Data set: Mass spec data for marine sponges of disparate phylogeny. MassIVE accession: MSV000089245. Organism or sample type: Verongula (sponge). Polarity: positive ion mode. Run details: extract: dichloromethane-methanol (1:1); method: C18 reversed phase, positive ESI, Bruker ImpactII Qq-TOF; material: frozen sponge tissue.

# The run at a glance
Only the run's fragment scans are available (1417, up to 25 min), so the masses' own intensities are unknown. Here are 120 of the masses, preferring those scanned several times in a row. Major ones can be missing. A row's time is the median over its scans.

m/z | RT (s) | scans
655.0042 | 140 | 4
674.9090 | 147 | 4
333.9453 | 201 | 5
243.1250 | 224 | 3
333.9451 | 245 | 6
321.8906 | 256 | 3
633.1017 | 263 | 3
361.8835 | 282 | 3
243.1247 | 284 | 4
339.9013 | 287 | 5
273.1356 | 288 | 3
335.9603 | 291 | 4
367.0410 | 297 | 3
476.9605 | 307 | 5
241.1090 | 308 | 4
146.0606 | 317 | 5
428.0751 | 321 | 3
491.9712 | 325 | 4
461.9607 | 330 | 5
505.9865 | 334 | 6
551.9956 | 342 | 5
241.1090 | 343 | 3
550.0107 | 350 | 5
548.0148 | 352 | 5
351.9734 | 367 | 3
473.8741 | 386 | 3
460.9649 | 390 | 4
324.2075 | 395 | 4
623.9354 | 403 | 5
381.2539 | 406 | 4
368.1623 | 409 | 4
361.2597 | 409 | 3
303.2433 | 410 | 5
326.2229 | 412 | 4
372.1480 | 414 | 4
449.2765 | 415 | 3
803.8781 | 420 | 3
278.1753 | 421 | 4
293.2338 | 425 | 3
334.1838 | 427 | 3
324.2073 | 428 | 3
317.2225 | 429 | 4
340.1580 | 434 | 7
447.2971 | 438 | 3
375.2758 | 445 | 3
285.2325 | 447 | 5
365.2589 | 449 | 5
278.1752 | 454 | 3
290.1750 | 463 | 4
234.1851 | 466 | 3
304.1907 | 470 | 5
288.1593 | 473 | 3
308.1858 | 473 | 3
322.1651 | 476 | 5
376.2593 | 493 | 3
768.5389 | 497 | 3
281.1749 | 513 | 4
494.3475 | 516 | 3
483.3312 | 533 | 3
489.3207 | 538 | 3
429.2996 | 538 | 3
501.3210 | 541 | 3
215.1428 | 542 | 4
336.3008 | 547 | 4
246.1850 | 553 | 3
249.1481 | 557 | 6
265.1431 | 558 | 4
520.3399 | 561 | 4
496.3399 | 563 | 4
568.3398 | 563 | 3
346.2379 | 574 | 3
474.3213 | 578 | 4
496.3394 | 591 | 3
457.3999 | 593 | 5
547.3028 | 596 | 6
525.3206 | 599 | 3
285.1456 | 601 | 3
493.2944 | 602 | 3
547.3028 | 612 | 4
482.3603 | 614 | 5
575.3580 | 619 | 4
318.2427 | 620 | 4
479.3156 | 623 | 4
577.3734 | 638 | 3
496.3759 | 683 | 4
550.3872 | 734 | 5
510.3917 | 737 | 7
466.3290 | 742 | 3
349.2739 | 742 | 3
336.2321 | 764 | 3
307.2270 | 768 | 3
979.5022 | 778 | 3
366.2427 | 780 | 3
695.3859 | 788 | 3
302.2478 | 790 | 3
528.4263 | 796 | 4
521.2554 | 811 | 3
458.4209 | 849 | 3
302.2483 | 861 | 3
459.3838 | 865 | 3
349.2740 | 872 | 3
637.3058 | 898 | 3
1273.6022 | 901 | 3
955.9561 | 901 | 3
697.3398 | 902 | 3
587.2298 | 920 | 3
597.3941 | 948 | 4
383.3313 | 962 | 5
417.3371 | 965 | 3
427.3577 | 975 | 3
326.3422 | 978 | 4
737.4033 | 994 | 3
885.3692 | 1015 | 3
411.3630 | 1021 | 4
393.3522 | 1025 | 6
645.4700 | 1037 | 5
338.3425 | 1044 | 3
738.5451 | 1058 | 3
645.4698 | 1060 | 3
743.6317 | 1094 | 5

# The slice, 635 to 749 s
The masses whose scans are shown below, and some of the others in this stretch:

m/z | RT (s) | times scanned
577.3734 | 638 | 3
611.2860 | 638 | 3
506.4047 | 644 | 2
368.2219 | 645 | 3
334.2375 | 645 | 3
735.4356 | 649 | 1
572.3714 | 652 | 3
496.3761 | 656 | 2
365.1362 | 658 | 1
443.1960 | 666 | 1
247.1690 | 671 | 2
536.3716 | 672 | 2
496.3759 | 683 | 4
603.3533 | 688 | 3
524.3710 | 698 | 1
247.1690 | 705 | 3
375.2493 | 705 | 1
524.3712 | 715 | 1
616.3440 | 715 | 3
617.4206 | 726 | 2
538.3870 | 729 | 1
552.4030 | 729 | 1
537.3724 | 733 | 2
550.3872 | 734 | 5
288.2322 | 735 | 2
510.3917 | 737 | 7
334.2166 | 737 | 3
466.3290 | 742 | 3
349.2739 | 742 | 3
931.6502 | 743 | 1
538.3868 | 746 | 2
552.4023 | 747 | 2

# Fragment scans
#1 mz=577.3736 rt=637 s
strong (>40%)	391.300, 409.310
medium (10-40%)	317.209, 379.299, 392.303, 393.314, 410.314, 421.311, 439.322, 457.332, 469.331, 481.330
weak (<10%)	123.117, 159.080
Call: C33H53O8+; most likely C33H52O8 as [M+H]+. No structure assigned.

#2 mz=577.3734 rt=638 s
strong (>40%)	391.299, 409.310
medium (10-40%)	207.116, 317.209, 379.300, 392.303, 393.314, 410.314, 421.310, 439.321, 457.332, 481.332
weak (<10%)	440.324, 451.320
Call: C33H53O8+; most likely C33H52O8 as [M+H]+. No structure assigned. (p = 0.78). Class: Steroids and steroid derivatives.
Peak formulas, by exact mass: 481.332 = C31H45O4+; 457.332 = C29H45O4+; 451.320 = C30H43O3+; 439.321 = C29H43O3+; 409.310 = C28H41O2+; 393.314 = C28H41O+; 379.300 = C27H39O+; 207.116 = C16H15+

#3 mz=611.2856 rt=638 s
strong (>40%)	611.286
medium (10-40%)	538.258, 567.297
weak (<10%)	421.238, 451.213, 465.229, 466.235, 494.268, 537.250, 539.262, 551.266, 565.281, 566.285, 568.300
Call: C35H39N4O6+; most likely C35H38N4O6 as [M+H]+. No structure assigned. (p = 0.96).
Peak formulas, by exact mass: 611.286 = precursor; 567.297 = C34H39N4O4+; 565.281 = C34H37N4O4+; 538.258 = C34H36NO5+; 537.250 = C32H33N4O4+; 465.229 = C29H29N4O2+

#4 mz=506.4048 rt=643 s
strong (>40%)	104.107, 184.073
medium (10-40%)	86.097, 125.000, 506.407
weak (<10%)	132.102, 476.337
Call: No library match. Formula: undetermined. By mass alone: 132.102 C6H14NO2+, 104.107 C5H14NO+.

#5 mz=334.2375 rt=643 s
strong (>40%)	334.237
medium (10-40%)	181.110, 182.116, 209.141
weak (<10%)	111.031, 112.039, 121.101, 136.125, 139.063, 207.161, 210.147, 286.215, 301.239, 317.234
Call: Composition C20H32NO3+; not identified further. (p = 0.99).
Peak formulas, by exact mass: 334.237 = precursor; 317.234 = C20H31NO2+•; 209.141 = C12H19NO2+•; 207.161 = C13H21NO+•; 181.110 = C10H15NO2+•; 139.063 = C7H9NO2+•; 121.101 = C9H13+; 112.039 = C5H6NO2+; 111.031 = C5H5NO2+•

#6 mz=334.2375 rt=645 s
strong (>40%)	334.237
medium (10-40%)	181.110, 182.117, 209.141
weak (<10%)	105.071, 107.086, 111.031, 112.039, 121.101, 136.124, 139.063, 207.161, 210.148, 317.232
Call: Composition C20H32NO3+; not identified further. (p = 0.99).
Peak formulas, by exact mass: 334.237 = precursor; 209.141 = C12H19NO2+•; 207.161 = C13H21NO+•; 182.117 = C10H16NO2+; 181.110 = C10H15NO2+•; 139.063 = C7H9NO2+•; 121.101 = C9H13+; 112.039 = C5H6NO2+; 111.031 = C5H5NO2+•; 107.086 = C8H11+; 105.071 = C8H9+

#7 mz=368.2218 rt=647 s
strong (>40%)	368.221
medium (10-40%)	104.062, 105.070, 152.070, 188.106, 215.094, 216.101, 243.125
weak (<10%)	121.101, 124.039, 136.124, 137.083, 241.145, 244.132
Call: Composition C23H30NO3+; not identified further. (p = 0.99).
Peak formulas, by exact mass: 368.221 = precursor; 243.125 = C15H17NO2+•; 241.145 = C16H19NO+•; 216.101 = C13H14NO2+; 215.094 = C13H13NO2+•; 188.106 = C12H14NO+; 152.070 = C8H10NO2+; 137.083 = C8H11NO+•; 124.039 = C6H6NO2+; 121.101 = C9H13+; 105.070 = C8H9+; 104.062 = C8H8+•

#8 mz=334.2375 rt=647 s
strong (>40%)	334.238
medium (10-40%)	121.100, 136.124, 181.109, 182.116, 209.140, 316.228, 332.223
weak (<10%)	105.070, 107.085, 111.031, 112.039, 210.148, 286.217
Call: Composition C20H32NO3+; not identified further. (p = 0.99).
Peak formulas, by exact mass: 334.238 = precursor; 286.217 = C19H28NO+; 209.140 = C12H19NO2+•; 181.109 = C10H15NO2+•; 121.100 = C9H13+; 112.039 = C5H6NO2+; 111.031 = C5H5NO2+•; 107.085 = C8H11+; 105.070 = C8H9+

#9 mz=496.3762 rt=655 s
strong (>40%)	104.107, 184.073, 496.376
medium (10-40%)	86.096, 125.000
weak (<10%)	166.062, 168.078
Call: Likely the lipid LPC O-17:0 (C25H54NO6P, [M+H]+). (p = 0.79).
Peak formulas, by exact mass: 496.376 = precursor; 184.073 = C5H15NO4P+; 168.078 = C5H15NO3P+; 166.062 = C5H13NO3P+; 125.000 = C2H6O4P+; 104.107 = C5H14NO+; 86.096 = C5H12N+

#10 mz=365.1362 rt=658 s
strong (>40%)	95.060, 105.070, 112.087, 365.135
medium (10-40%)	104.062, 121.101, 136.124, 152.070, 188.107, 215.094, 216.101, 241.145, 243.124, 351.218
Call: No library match. Formula: undetermined. By mass alone: 152.070 C8H10NO2+, 121.101 C9H13+, 112.087 C5H10N3+, 105.070 C8H9+, 95.060 C5H7N2+.

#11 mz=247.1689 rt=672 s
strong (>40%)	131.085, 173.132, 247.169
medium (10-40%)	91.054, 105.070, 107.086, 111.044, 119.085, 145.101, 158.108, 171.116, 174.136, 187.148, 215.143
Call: Composition C16H23O2+; not identified further. (p = 1.00).
Peak formulas, by exact mass: 247.169 = precursor; 215.143 = C15H19O+; 187.148 = C14H19+; 173.132 = C13H17+; 171.116 = C13H15+; 158.108 = C12H14+•; 145.101 = C11H13+; 131.085 = C10H11+; 119.085 = C9H11+; 111.044 = C6H7O2+; 107.086 = C8H11+; 105.070 = C8H9+; 91.054 = C7H7+

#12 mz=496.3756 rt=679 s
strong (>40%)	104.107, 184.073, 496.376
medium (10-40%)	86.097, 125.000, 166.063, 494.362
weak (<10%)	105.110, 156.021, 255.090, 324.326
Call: Likely the lipid LPC O-17:0 (C25H54NO6P, [M+H]+). (p = 0.75).
Peak formulas, by exact mass: 496.376 = precursor; 324.326 = C21H42NO+; 184.073 = C5H15NO4P+; 166.063 = C5H13NO3P+; 125.000 = C2H6O4P+; 104.107 = C5H14NO+; 86.097 = C5H12N+

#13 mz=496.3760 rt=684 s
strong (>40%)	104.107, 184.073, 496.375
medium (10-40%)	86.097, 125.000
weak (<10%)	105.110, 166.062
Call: Likely the lipid LPC O-17:0 (C25H54NO6P, [M+H]+). (p = 0.79).
Peak formulas, by exact mass: 496.375 = precursor; 184.073 = C5H15NO4P+; 166.062 = C5H13NO3P+; 125.000 = C2H6O4P+; 104.107 = C5H14NO+; 86.097 = C5H12N+

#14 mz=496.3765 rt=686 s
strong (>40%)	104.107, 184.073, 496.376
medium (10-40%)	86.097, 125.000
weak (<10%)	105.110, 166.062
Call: Likely the lipid LPC O-17:0 (C25H54NO6P, [M+H]+). (p = 0.79).
Peak formulas, by exact mass: 496.376 = precursor; 184.073 = C5H15NO4P+; 166.062 = C5H13NO3P+; 125.000 = C2H6O4P+; 104.107 = C5H14NO+; 86.097 = C5H12N+

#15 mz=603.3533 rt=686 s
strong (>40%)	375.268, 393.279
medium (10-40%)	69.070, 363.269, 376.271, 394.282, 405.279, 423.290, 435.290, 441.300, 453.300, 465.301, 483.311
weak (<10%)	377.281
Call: C34H51O9+; most likely C34H50O9 as [M+H]+. No structure assigned. (p = 0.79). Class: Steroids and steroid derivatives.
Peak formulas, by exact mass: 483.311 = C30H43O5+; 465.301 = C30H41O4+; 453.300 = C29H41O4+; 441.300 = C28H41O4+; 435.290 = C29H39O3+; 423.290 = C28H39O3+; 405.279 = C28H37O2+; 393.279 = C27H37O2+; 375.268 = C27H35O+; 363.269 = C26H35O+; 69.070 = C5H9+

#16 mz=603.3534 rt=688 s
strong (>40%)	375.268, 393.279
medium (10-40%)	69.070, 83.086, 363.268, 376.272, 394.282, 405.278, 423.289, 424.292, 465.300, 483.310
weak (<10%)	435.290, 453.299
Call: C34H51O9+; most likely C34H50O9 as [M+H]+. No structure assigned. (p = 0.79). Class: Steroids and steroid derivatives.
Peak formulas, by exact mass: 483.310 = C30H43O5+; 465.300 = C30H41O4+; 453.299 = C29H41O4+; 435.290 = C29H39O3+; 423.289 = C28H39O3+; 405.278 = C28H37O2+; 393.279 = C27H37O2+; 375.268 = C27H35O+; 363.268 = C26H35O+; 83.086 = C6H11+; 69.070 = C5H9+

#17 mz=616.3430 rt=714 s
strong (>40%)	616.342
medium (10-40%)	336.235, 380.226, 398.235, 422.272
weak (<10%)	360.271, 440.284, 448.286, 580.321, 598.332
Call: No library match. Tentative formulas, best first: C31H55NO7PS+ 0.14. Neutral losses: H2O to 598.332, 2 H2O to 580.321.

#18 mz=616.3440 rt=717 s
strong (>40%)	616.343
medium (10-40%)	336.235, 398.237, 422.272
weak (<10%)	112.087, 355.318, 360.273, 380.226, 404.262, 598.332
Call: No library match. Formula: undetermined. Neutral losses: H2O to 598.332.

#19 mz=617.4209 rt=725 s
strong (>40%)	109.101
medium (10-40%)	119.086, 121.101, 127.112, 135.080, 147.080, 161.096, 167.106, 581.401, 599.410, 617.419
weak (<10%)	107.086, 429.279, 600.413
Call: Composition C40H57O5+; not identified further. (p = 0.99). Class: Prenol lipids.
Peak formulas, by exact mass: 617.419 = precursor; 599.410 = C40H55O4+; 429.279 = C30H37O2+; 167.106 = C10H15O2+; 161.096 = C11H13O+; 147.080 = C10H11O+; 135.080 = C9H11O+; 127.112 = C8H15O+; 121.101 = C9H13+; 119.086 = C9H11+; 109.101 = C8H13+; 107.086 = C8H11+

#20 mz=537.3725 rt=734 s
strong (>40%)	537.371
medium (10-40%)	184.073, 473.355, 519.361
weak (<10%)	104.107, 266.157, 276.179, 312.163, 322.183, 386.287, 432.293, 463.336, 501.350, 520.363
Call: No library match. Tentative formulas, best first: C30H53N2O4S+ 0.84. Top candidate: [M+H]+ of C30H52N2O4S. If C30H53N2O4S+: assigned product ions: 519.361 C30H51N2O3S+, 501.350 C30H49N2O2S+, 473.355 C29H49N2OS+, 463.336 C27H47N2O2S+, 432.293 C26H42NO2S+, 386.287 C25H40NS+, 322.183 C18H28NO2S+, 312.163 C16H26NO3S+, 276.179 C17H26NS+, 266.157 C15H24NOS+, 104.107 C5H14NO+. Neutral losses: H2O to 519.361, 2 H2O to 501.350, CH2O2 + H2O to 473.355.

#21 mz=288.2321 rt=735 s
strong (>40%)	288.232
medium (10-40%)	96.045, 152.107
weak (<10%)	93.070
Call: C19H30NO+; most likely C19H29NO as [M+H]+. No structure assigned. (p = 0.87). Class: Phenol ethers.
Peak formulas, by exact mass: 288.232 = precursor; 152.107 = C9H14NO+; 96.045 = C5H6NO+; 93.070 = C7H9+

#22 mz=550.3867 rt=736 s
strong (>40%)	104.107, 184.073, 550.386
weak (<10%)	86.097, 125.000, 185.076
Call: Lipid: LPC 20:1 (C28H56NO7P, [M+H]+).
Peak formulas, by exact mass: 550.386 = precursor; 184.073 = C5H15NO4P+; 125.000 = C2H6O4P+; 104.107 = C5H14NO+; 86.097 = C5H12N+

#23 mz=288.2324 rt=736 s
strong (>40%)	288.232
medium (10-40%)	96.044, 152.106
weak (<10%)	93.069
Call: C19H30NO+; most likely C19H29NO as [M+H]+. No structure assigned. (p = 0.87). Class: Phenol ethers.
Peak formulas, by exact mass: 288.232 = precursor; 152.106 = C9H14NO+; 96.044 = C5H6NO+; 93.069 = C7H9+

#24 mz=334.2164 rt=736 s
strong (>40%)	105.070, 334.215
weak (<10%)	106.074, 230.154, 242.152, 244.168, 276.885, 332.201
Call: Tentative composition C23H28NO+. (p = 0.68).
Peak formulas, by exact mass: 334.215 = precursor; 230.154 = C15H20NO+; 105.070 = C8H9+

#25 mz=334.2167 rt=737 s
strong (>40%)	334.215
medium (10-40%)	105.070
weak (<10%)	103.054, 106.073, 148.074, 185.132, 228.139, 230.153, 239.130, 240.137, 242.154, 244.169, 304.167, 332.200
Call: Tentatively C=C1CCCC2(C)C=C3C(=C(C)C(=O)N3CCc3ccccc3)CC12 (C23H27NO, [M+H]+). (p = 0.60).
Chance of each structure for C23H27NO [M+H]+: C=C1CCCC2(C)C=C3C(=C(C)C(=O)N3CCc3ccccc3)CC12 0.60; not listed 0.40
Peak formulas, by exact mass: 334.215 = precursor; 244.169 = C16H22NO+; 242.154 = C16H20NO+; 240.137 = C16H18NO+; 230.153 = C15H20NO+; 228.139 = C15H18NO+; 185.132 = C14H17+; 105.070 = C8H9+; 103.054 = C8H7+

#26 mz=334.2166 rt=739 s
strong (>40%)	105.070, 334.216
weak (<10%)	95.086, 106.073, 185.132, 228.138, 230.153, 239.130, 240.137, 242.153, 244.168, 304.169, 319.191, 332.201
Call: Tentatively C=C1CCCC2(C)C=C3C(=C(C)C(=O)N3CCc3ccccc3)CC12 (C23H27NO, [M+H]+). (p = 0.60).
Chance of each structure for C23H27NO [M+H]+: C=C1CCCC2(C)C=C3C(=C(C)C(=O)N3CCc3ccccc3)CC12 0.60; not listed 0.40
Peak formulas, by exact mass: 334.216 = precursor; 304.169 = C21H22NO+; 242.153 = C16H20NO+; 240.137 = C16H18NO+; 230.153 = C15H20NO+; 228.138 = C15H18NO+; 185.132 = C14H17+; 105.070 = C8H9+; 95.086 = C7H11+

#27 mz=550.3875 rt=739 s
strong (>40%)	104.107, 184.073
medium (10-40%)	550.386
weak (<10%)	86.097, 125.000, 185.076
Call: Fragments are those of a lysophosphatidylcholine. Mass fits LPC 20:1, C28H56NO7P, as [M+H]+.
Peak formulas, by exact mass: 550.386 = precursor; 184.073 = C5H15NO4P+; 125.000 = C2H6O4P+; 104.107 = C5H14NO+; 86.097 = C5H12N+

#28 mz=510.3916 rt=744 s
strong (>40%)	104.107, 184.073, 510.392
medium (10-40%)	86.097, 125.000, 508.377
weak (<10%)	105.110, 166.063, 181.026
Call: C26H57NO6P+; most likely C26H56NO6P as [M+H]+. No structure assigned. (p = 0.98). Class: Glycerophospholipids.
Peak formulas, by exact mass: 510.392 = precursor; 184.073 = C5H15NO4P+; 181.026 = C5H10O5P+; 166.063 = C5H13NO3P+; 125.000 = C2H6O4P+; 104.107 = C5H14NO+; 86.097 = C5H12N+

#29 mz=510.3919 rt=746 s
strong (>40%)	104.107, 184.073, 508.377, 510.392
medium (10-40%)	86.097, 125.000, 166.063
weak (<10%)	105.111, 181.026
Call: C26H57NO6P+; most likely C26H56NO6P as [M+H]+. No structure assigned. (p = 0.98). Class: Glycerophospholipids.
Peak formulas, by exact mass: 510.392 = precursor; 184.073 = C5H15NO4P+; 181.026 = C5H10O5P+; 166.063 = C5H13NO3P+; 125.000 = C2H6O4P+; 104.107 = C5H14NO+; 86.097 = C5H12N+

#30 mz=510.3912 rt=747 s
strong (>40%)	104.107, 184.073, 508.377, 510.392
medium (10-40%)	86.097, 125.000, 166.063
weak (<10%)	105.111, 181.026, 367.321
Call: C26H57NO6P+; most likely C26H56NO6P as [M+H]+. No structure assigned. (p = 0.98).
Peak formulas, by exact mass: 510.392 = precursor; 367.321 = C23H43O3+; 184.073 = C5H15NO4P+; 181.026 = C5H10O5P+; 166.063 = C5H13NO3P+; 125.000 = C2H6O4P+; 104.107 = C5H14NO+; 86.097 = C5H12N+

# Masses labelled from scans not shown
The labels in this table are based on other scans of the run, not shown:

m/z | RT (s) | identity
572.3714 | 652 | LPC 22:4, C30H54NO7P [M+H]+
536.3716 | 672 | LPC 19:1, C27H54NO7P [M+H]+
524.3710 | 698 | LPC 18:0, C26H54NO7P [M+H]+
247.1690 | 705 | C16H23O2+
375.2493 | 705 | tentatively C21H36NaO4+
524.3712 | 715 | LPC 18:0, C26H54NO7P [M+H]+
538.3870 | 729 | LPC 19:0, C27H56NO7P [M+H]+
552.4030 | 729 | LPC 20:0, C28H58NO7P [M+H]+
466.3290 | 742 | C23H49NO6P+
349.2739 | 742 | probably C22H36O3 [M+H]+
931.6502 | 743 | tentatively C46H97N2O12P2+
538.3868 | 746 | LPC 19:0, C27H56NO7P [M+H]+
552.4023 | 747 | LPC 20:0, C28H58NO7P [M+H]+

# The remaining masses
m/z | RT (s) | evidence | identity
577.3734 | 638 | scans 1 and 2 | probably C33H52O8 [M+H]+
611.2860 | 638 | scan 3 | probably C35H38N4O6 [M+H]+
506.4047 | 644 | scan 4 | not assigned
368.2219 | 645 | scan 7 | C23H30NO3+
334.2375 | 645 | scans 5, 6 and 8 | C20H32NO3+
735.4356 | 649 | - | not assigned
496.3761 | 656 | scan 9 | likely LPC O-17:0, C25H54NO6P [M+H]+
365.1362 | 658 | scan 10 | not assigned
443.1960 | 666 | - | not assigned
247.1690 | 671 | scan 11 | C16H23O2+
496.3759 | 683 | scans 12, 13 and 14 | likely LPC O-17:0, C25H54NO6P [M+H]+
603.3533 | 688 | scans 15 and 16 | probably C34H50O9 [M+H]+
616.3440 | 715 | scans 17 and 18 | not assigned
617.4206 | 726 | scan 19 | C40H57O5+
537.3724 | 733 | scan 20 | not assigned
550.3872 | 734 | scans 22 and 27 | LPC 20:1, C28H56NO7P [M+H]+
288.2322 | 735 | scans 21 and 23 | probably C19H29NO [M+H]+
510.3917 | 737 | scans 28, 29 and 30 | probably C26H56NO6P [M+H]+
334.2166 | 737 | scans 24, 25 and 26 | tentatively C=C1CCCC2(C)C=C3C(=C(C)C(=O)N3CCc3ccccc3)CC12, C23H27NO [M+H]+